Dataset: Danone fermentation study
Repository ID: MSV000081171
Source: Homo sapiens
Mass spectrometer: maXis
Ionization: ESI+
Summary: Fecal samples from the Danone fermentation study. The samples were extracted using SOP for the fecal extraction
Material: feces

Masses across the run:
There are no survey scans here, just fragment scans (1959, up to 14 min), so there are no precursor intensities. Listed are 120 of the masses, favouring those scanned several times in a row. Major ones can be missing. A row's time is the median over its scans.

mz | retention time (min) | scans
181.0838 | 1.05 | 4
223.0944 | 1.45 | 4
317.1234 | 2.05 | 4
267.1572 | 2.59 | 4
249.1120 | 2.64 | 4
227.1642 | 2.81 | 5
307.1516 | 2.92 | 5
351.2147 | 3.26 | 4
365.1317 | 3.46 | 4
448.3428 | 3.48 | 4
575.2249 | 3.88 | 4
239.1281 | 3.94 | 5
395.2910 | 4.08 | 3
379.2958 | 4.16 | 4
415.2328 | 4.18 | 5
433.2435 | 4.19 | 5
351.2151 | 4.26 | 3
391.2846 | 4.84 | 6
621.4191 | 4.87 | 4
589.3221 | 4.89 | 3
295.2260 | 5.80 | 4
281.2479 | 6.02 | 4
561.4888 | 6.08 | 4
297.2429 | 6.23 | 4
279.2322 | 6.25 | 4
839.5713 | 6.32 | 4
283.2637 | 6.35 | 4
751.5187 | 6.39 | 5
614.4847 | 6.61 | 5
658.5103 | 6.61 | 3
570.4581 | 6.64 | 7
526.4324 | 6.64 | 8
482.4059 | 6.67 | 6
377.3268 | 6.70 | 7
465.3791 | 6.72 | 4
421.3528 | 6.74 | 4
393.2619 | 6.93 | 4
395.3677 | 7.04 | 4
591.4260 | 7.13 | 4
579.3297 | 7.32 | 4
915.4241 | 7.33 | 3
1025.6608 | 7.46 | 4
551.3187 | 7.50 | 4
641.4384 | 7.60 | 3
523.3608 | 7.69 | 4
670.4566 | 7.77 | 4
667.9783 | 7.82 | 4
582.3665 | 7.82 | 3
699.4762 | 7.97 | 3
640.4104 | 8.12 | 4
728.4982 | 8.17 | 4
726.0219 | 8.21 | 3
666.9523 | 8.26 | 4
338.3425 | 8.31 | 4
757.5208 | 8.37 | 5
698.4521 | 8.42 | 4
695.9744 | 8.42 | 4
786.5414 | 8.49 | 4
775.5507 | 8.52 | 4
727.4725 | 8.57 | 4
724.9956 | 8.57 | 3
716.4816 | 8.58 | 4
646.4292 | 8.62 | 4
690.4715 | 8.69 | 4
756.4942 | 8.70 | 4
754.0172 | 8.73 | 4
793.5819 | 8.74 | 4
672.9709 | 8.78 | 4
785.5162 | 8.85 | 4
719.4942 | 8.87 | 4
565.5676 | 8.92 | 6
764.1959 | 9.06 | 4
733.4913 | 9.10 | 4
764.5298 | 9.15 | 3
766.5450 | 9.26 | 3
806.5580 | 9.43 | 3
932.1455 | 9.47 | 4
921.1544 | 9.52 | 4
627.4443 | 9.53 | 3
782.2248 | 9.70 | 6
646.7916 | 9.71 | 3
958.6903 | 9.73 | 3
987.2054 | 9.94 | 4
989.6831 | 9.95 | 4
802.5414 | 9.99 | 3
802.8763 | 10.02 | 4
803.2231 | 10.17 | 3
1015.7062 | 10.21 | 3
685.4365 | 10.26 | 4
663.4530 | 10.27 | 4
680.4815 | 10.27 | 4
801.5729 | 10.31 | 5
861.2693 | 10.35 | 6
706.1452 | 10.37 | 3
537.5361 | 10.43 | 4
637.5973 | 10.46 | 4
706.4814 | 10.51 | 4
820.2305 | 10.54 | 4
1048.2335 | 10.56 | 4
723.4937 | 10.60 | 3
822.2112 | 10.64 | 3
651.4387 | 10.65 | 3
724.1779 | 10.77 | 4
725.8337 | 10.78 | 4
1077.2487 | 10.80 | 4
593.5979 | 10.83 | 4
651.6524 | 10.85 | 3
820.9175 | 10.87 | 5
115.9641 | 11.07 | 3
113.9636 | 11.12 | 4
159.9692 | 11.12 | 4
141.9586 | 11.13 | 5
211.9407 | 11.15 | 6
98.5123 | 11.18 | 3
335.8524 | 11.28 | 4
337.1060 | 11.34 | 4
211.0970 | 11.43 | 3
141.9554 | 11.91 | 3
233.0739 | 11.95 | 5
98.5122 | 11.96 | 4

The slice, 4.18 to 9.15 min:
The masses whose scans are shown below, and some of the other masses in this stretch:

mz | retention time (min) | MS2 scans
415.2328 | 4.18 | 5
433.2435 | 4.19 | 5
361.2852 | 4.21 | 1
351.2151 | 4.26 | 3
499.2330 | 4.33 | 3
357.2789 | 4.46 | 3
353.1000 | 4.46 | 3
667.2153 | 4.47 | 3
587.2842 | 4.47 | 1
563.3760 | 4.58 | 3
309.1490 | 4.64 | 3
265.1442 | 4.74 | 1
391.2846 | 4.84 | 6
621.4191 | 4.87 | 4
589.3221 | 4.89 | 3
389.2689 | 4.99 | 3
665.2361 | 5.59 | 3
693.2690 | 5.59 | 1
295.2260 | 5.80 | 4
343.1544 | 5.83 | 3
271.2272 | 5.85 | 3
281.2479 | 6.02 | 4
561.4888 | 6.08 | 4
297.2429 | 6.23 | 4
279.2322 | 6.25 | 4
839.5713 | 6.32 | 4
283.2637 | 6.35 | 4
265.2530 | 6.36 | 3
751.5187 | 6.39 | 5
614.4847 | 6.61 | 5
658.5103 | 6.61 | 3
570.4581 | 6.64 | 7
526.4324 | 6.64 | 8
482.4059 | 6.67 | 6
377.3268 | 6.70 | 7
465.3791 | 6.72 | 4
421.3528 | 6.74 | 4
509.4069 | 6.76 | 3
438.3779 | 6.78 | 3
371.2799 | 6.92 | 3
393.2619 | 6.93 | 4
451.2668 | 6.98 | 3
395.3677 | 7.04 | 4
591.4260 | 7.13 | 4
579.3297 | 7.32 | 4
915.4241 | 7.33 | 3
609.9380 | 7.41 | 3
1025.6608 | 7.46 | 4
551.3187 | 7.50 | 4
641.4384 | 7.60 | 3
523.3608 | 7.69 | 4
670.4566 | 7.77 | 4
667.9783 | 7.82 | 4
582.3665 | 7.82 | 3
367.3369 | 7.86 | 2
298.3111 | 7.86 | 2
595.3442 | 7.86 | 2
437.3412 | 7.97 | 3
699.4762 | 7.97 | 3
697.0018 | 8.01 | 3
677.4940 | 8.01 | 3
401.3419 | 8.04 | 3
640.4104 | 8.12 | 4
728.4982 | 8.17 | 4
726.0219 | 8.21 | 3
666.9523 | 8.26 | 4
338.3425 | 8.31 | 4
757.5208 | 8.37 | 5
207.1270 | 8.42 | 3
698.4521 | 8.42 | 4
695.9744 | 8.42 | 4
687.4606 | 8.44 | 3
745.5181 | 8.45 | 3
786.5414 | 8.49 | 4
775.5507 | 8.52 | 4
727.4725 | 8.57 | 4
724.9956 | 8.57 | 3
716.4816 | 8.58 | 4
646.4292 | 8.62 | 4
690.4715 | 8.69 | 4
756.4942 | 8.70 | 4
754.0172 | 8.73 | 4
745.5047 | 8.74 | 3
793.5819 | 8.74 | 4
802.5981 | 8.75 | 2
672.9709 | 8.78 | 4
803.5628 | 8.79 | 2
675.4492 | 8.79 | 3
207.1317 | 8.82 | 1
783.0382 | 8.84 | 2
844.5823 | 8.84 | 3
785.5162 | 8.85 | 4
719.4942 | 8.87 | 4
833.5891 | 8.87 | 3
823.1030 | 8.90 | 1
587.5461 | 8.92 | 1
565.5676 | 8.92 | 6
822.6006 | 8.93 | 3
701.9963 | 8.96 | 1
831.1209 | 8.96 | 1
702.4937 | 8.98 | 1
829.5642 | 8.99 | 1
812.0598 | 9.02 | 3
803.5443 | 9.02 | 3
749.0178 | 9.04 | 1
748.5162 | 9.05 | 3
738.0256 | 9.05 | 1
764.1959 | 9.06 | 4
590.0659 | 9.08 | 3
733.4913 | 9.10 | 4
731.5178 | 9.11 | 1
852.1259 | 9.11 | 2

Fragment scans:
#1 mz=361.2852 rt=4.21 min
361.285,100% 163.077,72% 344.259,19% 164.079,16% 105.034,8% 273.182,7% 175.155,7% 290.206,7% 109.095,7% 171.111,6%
Best ion formula, uncertain: C22H37N2O2+. This ion alone may not settle the call.

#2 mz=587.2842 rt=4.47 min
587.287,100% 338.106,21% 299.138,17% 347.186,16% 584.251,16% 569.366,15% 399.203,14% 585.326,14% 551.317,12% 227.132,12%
Best ion formula, uncertain: C33H39N4O6+. A better scan would help confirm this.

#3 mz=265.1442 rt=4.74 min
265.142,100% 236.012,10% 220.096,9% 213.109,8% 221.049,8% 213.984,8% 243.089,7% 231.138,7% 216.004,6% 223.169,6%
Best ion formula, uncertain: C15H21O4+. A better scan would help confirm this.

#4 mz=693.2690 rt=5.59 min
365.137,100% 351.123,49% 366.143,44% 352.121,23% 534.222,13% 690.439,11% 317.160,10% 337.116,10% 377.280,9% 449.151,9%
Unassigned.

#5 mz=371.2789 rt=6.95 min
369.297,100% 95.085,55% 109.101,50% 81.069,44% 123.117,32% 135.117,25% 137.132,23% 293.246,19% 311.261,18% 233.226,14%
Best ion formula, uncertain: C21H39O5+.
Peak assignments:
  293.246 C19H33O2+
  233.226 C17H29+
  137.132 C10H17+
  135.117 C10H15+
  123.117 C9H15+
  109.101 C8H13+
  95.085 C7H11+
  81.069 C6H9+

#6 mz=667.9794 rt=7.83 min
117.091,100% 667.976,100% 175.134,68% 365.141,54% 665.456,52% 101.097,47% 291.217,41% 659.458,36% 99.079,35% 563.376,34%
By mass alone: 117.091 C6H13O2+, 101.097 C6H13O+.

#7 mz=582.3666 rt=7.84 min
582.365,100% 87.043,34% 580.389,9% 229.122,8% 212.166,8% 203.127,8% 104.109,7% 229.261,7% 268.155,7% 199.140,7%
By mass alone: 87.043 C4H7O2+.

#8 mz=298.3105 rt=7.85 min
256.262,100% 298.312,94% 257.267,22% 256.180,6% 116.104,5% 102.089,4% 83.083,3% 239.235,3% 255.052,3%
Likely formula C19H39NO ([M+H]+, ion C19H40NO+). A better scan would help confirm this.
Peak assignments:
  298.312 C19H40NO+ precursor
  256.262 C16H34NO+

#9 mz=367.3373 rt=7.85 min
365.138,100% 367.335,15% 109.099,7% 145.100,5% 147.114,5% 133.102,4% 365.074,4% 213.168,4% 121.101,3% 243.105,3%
Ion formula C27H43+; adduct and structure open. A better scan would help confirm this. Some main peaks are unassigned, so the spectrum may be mixed.

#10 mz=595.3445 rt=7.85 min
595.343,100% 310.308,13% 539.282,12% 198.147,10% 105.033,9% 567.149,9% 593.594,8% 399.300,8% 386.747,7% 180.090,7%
Best ion formula, uncertain: C30H52NaO10+. This ion alone may not settle the call.

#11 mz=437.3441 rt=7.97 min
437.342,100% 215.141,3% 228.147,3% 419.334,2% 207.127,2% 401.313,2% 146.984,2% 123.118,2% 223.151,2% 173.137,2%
Best ion formula, uncertain: C30H45O2+. A better scan would help confirm this.

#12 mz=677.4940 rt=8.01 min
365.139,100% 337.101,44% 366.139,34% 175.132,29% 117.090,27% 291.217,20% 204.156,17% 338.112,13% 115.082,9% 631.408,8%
Best ion formula, uncertain: C40H69O8+. A better scan would help confirm this.

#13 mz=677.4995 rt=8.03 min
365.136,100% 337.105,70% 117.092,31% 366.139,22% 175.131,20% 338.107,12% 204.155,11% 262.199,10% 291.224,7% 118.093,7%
Best ion formula, uncertain: C40H69O8+. A better scan would help confirm this.

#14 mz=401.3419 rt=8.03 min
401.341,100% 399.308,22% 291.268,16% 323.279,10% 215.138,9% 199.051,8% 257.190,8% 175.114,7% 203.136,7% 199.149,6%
Best ion formula, uncertain: C27H45O2+.

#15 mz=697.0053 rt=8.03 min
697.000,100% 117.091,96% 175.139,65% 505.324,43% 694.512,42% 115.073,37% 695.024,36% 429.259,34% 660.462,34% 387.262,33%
By mass alone: 117.091 C6H13O2+.

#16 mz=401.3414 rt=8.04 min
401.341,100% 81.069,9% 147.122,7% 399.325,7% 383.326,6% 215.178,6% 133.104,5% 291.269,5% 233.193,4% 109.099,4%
Best ion formula, uncertain: C27H45O2+.

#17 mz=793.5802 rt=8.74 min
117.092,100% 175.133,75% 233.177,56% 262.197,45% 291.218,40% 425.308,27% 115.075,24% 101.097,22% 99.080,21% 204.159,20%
Unknown.

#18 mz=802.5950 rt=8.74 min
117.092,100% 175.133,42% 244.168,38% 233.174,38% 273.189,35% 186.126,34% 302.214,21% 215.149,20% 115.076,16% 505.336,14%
By mass alone: 117.092 C6H13O2+, 115.076 C6H11O2+.

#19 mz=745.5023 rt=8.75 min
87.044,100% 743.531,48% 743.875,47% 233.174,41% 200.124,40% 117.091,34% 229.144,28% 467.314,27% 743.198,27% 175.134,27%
By mass alone: 117.091 C6H13O2+, 87.044 C4H7O2+.

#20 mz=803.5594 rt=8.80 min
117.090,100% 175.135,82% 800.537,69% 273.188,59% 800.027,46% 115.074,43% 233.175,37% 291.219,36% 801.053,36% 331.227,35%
No annotation.

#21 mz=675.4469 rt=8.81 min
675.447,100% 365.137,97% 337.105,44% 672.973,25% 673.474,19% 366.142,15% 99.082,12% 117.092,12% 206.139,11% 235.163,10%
By mass alone: 117.092 C6H13O2+.

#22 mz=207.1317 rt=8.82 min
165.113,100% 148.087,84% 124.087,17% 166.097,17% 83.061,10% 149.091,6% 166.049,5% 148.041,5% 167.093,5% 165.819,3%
By mass alone: 124.087 C6H10N3+.

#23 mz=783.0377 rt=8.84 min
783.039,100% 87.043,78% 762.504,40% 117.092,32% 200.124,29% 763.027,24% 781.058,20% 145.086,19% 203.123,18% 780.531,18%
By mass alone: 145.086 C7H13O3+, 87.043 C4H7O2+.

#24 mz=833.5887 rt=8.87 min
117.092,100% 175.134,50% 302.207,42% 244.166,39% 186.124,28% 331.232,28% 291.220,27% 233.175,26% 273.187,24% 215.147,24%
By mass alone: 117.092 C6H13O2+.

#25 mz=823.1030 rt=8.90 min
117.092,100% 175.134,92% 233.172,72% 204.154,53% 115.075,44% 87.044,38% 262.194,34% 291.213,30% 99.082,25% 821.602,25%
By mass alone: 117.092 C6H13O2+, 87.044 C4H7O2+.

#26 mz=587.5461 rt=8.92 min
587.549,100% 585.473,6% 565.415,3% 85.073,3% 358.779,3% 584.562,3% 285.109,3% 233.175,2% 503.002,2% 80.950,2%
Best ion formula, uncertain: C36H72N2NaO2+. This ion alone may not settle the call.

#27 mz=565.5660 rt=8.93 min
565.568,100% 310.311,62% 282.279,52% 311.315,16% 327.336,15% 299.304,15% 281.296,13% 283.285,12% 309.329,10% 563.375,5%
[M+H]+ of C36H72N2O2; probably N-[2-(hexadecanoylamino)ethyl]octadecanamide, CCCCCCCCCCCCCCCCCC(=O)NCCNC(=O)CCCCCCCCCCCCCCC or a near isomer. Class: Fatty Acyls. A better scan would help confirm this.
Peak assignments:
  565.568 C36H73N2O2+ precursor
  327.336 C20H43N2O+
  310.311 C20H40NO+
  299.304 C18H39N2O+
  282.279 C18H36NO+
  281.296 C18H37N2+

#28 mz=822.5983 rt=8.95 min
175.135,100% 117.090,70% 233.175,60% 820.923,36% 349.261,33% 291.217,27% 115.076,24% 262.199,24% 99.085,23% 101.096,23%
By mass alone: 115.076 C6H11O2+, 101.096 C6H13O+.

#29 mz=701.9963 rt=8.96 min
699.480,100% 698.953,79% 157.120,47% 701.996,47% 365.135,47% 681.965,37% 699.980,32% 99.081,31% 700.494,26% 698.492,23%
By mass alone: 99.081 C6H11O+.

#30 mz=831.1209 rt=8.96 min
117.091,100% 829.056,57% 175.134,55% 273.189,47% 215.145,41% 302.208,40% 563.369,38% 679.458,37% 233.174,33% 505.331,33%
By mass alone: 117.091 C6H13O2+.

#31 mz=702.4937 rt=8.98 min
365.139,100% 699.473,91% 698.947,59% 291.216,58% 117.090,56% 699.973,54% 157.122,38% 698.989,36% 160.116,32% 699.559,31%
Best ion formula, uncertain: C41H68NO8+.

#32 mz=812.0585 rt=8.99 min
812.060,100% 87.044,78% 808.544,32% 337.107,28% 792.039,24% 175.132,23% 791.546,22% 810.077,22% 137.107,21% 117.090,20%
By mass alone: 137.107 C8H13N2+, 87.044 C4H7O2+.

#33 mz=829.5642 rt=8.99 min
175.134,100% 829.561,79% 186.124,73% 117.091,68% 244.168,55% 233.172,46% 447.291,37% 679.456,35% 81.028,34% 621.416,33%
No annotation.

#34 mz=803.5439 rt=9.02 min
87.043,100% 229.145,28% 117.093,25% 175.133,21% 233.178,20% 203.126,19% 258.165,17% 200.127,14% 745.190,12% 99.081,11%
Best ion formula, uncertain: C48H76NaO8+.
Peak assignments:
  229.145 C12H21O4+
  175.133 C9H19O3+
  99.081 C6H11O+
  87.043 C4H7O2+

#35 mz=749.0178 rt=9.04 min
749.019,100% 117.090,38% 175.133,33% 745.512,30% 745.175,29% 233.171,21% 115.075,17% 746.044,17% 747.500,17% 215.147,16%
By mass alone: 115.075 C6H11O2+.

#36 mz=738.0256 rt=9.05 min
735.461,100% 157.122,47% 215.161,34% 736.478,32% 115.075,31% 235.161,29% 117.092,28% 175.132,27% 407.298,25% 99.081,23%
By mass alone: 99.081 C6H11O+.

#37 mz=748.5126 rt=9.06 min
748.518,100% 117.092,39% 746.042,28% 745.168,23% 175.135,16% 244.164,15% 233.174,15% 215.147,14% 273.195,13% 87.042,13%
By mass alone: 117.092 C6H13O2+.

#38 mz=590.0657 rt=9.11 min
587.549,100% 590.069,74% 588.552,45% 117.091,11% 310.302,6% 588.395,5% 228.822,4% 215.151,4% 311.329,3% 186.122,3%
Reads as inorganic or metal-containing ion. A better scan would help confirm this.

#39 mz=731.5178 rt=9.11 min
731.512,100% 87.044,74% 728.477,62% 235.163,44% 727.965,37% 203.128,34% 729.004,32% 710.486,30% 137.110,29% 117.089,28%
By mass alone: 87.044 C4H7O2+.

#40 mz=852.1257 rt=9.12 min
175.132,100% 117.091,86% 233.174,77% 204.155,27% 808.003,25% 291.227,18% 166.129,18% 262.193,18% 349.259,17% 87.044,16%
By mass alone: 117.091 C6H13O2+, 87.044 C4H7O2+.

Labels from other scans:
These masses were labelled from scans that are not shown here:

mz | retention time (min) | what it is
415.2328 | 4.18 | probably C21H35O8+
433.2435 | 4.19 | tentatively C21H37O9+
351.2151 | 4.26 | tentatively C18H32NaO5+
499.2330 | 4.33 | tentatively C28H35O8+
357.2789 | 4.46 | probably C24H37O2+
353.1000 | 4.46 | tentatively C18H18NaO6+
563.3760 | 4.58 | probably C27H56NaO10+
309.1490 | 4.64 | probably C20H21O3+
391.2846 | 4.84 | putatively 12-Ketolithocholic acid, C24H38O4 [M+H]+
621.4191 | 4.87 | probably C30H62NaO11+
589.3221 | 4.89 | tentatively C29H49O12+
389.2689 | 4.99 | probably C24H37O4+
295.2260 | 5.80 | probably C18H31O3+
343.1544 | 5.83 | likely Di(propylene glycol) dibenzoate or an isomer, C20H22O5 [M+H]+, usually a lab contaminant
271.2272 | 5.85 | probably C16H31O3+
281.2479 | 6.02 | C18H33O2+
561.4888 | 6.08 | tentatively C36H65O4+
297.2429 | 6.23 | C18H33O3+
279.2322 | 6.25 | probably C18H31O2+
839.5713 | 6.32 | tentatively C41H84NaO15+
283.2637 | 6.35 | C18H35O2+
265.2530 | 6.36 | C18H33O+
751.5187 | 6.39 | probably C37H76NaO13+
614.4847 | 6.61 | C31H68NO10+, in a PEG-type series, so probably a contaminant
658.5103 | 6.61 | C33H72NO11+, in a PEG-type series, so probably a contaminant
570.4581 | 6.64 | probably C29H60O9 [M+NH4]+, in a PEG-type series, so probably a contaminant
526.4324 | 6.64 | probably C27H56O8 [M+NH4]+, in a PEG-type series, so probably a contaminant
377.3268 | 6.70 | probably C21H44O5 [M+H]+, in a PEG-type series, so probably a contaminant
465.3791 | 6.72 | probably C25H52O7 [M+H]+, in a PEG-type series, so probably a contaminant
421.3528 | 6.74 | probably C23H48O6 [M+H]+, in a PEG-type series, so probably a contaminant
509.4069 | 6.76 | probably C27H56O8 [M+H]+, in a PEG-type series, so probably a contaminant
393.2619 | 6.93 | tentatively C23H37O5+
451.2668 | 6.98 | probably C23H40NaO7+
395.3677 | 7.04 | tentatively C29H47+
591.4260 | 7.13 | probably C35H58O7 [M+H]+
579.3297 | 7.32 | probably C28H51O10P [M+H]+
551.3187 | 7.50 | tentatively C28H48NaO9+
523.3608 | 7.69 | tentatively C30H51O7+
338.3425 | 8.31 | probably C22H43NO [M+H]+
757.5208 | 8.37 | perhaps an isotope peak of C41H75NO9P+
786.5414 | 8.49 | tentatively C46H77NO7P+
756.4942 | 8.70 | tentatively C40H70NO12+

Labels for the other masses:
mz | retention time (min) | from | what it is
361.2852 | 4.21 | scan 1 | tentatively C22H37N2O2+
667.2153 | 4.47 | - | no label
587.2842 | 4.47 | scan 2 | tentatively C33H39N4O6+
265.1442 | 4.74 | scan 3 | tentatively C15H21O4+
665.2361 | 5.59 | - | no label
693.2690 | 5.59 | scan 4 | no label
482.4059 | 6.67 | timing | probably [M+NH4]+ of the molecule that gives 465.3791 (C25H52O7), in a PEG-type series, so probably a contaminant
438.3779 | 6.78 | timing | probably [M+NH4]+ of the molecule that gives 421.3528 (C23H48O6), in a PEG-type series, so probably a contaminant
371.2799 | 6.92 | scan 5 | tentatively C21H39O5+
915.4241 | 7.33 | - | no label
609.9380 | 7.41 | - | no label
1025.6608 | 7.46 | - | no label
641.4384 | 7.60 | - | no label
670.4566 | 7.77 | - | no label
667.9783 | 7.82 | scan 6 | no label
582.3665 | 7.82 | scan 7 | no label
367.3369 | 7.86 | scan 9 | probably C27H43+ (the spectrum may be mixed)
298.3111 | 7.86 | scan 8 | probably C19H39NO [M+H]+
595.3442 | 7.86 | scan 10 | tentatively C30H52NaO10+
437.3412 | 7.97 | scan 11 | tentatively C30H45O2+
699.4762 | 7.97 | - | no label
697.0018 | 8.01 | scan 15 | no label
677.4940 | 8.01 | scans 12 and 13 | tentatively C40H69O8+
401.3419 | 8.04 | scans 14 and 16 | tentatively C27H45O2+
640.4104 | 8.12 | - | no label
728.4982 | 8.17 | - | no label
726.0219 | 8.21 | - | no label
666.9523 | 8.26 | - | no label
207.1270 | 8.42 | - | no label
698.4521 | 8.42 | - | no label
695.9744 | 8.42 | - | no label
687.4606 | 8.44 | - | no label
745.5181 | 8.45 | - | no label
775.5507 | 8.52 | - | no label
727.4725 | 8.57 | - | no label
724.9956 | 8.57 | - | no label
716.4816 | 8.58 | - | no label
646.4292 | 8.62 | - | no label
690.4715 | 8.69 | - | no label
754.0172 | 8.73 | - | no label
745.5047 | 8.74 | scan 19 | no label
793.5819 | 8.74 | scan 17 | no label
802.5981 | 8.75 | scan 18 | no label
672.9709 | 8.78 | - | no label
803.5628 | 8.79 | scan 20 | no label
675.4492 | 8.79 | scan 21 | no label
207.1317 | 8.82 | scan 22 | no label
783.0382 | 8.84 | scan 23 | no label
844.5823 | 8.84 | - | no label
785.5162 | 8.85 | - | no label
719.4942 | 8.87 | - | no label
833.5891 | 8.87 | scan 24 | no label
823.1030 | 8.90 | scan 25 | no label
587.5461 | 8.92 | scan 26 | tentatively C36H72N2NaO2+
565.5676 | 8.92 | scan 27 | likely N-[2-(hexadecanoylamino)ethyl]octadecanamide or an isomer, C36H72N2O2 [M+H]+, usually a lab contaminant
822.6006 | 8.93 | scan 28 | no label
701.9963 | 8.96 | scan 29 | no label
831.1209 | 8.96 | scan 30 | no label
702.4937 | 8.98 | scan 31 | tentatively C41H68NO8+
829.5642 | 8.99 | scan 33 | no label
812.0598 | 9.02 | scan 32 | no label
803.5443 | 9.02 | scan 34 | tentatively C48H76NaO8+
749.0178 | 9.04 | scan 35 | no label
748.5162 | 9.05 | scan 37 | no label
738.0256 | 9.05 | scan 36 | no label
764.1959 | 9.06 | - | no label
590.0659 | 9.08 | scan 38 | probably an inorganic or metal-containing ion
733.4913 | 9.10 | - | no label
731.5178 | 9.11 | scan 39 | no label
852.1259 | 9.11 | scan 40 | no label

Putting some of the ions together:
- At 6.72 min, 2 masses probably come from one molecule, C25H52O7, in a PEG-type series, so probably a contaminant: 465.3791 [M+H]+ and 482.4059 [M+NH4]+.
- At 6.74 min, 2 masses probably come from one molecule, C23H48O6, in a PEG-type series, so probably a contaminant: 421.3528 [M+H]+ and 438.3779 [M+NH4]+.